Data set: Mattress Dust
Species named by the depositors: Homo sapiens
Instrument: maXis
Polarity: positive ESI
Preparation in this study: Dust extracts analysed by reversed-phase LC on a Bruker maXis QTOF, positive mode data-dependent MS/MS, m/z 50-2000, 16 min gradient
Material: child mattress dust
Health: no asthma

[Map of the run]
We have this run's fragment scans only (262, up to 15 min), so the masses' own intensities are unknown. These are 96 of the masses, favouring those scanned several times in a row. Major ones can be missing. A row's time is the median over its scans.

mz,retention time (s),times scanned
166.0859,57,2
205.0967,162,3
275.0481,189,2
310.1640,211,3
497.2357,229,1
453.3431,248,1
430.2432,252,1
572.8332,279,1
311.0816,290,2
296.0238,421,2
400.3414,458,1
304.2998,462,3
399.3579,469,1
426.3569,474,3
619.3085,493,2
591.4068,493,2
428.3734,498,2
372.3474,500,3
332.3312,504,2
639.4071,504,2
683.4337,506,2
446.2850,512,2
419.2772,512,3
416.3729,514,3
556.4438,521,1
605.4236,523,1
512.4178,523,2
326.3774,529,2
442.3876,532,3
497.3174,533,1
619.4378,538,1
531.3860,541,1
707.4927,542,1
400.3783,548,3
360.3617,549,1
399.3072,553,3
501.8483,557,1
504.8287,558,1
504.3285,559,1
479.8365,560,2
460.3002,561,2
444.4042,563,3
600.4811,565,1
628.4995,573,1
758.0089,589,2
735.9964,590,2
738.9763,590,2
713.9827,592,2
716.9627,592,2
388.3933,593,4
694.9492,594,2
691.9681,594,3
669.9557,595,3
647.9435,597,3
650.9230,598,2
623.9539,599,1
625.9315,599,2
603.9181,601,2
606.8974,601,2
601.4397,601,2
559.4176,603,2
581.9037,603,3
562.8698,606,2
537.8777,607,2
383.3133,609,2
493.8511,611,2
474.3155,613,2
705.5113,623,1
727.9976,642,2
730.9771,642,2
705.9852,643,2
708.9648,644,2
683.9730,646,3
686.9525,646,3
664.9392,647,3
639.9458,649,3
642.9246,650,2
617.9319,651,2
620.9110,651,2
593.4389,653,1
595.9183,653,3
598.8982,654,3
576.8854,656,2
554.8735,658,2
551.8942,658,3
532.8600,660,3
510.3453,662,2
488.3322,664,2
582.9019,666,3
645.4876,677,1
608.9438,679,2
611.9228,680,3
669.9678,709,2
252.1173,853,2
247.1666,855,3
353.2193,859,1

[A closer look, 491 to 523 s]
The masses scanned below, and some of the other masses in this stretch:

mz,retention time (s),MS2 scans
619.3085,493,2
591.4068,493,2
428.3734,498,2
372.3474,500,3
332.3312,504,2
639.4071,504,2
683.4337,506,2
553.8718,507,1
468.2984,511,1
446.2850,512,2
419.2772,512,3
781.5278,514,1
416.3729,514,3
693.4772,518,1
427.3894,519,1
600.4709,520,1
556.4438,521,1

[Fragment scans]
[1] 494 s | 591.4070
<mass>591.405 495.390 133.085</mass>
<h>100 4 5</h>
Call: Ion formula probably C31H59O10+. Another ion of the same compound would help confirm this.
Fragment ions:
495.390: C26H55O8+ loss of C5H4O2
591.405: precursor

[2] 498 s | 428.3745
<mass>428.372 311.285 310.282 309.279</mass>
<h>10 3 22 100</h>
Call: [M]+ of C25H50NO4; a weak lead is CCCCCCCCC=CCCCCCCCC(=O)OCC[N+](C)(CCO)CCO or something close to it.
Fragment ions:
309.279: C20H37O2+
428.372: precursor

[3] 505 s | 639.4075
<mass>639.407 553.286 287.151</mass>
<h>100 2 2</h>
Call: Ion formula C33H60NaO10+; adduct and structure open. This scan alone may not settle the call.

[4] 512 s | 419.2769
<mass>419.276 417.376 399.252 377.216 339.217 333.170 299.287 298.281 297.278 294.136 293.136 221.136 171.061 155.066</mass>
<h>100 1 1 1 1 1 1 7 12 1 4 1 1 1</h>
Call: Ion formula probably C23H40NaO5+. Another ion of the same compound would help confirm this.
Fragment ions:
155.066: C6H12NaO3+
171.061: C6H12NaO4+
293.136: C14H22NaO5+
297.278: C19H37O2+
333.170: C17H26NaO5+ loss of C6H14
419.276: precursor

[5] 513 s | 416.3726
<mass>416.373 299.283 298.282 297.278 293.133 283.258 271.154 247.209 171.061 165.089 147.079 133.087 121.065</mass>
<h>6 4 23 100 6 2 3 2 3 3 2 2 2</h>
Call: Ion formula probably C24H50NO4+.
Ranked candidates for C24H50NO4 [M]+:
CCCCCCCCCCCCCCCCC(=O)OCC[N+](C)(CCO)CCO (in silico): 0.11
something else: 0.89
Fragment ions:
297.278: C19H37O2+
416.373: precursor

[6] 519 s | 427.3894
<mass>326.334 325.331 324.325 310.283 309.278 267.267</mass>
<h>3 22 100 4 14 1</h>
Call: [M+H]+ of C25H50N2O3; a weak lead is carboxymethyl-dimethyl-[3-(octadecanoylamino)propyl]azanium, CCCCCCCCCCCCCCCCCC(=O)NCCC[N+](C)(C)CC(=O)[O-] or something close to it.
Fragment ions:
309.278: C20H37O2+
324.325: C21H42NO+

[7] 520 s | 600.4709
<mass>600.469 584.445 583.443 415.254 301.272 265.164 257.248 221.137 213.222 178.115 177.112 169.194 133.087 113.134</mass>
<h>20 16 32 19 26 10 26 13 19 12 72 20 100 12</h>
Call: [M+NH4]+ of C30H62O10; a weak lead is Polidocanol, CCCCCCCCCCCCOCCOCCOCCOCCOCCOCCOCCOCCOCCO or something close to it.
Fragment ions:
113.134: C8H17+
169.194: C12H25+
213.222: C14H29O+
221.137: C10H21O5+
257.248: C16H33O2+
265.164: C12H25O6+
301.272: C18H37O3+
415.254: C18H39O10+
583.443: C30H63O10+ loss of NH3
600.469: precursor

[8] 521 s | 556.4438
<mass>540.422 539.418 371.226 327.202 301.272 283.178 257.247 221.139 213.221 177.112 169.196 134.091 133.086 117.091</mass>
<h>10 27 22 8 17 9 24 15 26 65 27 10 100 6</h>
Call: [M+NH4]+ of C28H58O9; a weak lead is Octaethylene glycol monododecyl ether, CCCCCCCCCCCCOCCOCCOCCOCCOCCOCCOCCOCCO or something close to it. Likely class: Organooxygen compounds.
Fragment ions:
117.091: C6H13O2+
169.196: C12H25+
213.221: C14H29O+
221.139: C10H21O5+
257.247: C16H33O2+
301.272: C18H37O3+
327.202: C14H31O8+
371.226: C16H35O9+
539.418: C28H59O9+ loss of NH3

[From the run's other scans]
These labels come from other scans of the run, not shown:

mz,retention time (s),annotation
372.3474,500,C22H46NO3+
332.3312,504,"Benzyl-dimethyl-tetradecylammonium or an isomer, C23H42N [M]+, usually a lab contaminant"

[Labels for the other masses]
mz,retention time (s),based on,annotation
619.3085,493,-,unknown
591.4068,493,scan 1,tentatively C31H59O10+
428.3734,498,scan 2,"tentatively CCCCCCCCC=CCCCCCCCC(=O)OCC[N+](C)(CCO)CCO or an isomer, C25H50NO4 [M]+, usually a lab contaminant"
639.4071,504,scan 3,probably C33H60NaO10+
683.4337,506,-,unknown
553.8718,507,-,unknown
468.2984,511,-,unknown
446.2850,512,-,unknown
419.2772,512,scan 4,tentatively C23H40NaO5+
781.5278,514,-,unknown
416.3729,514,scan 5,tentatively C24H50NO4+
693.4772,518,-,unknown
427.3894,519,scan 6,"tentatively carboxymethyl-dimethyl-[3-(octadecanoylamino)propyl]azanium or an isomer, C25H50N2O3 [M+H]+, usually a lab contaminant"
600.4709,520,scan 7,"tentatively Polidocanol or an isomer, C30H62O10 [M+NH4]+, usually a lab contaminant"
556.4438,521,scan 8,"tentatively Octaethylene glycol monododecyl ether or an isomer, C28H58O9 [M+NH4]+, usually a lab contaminant"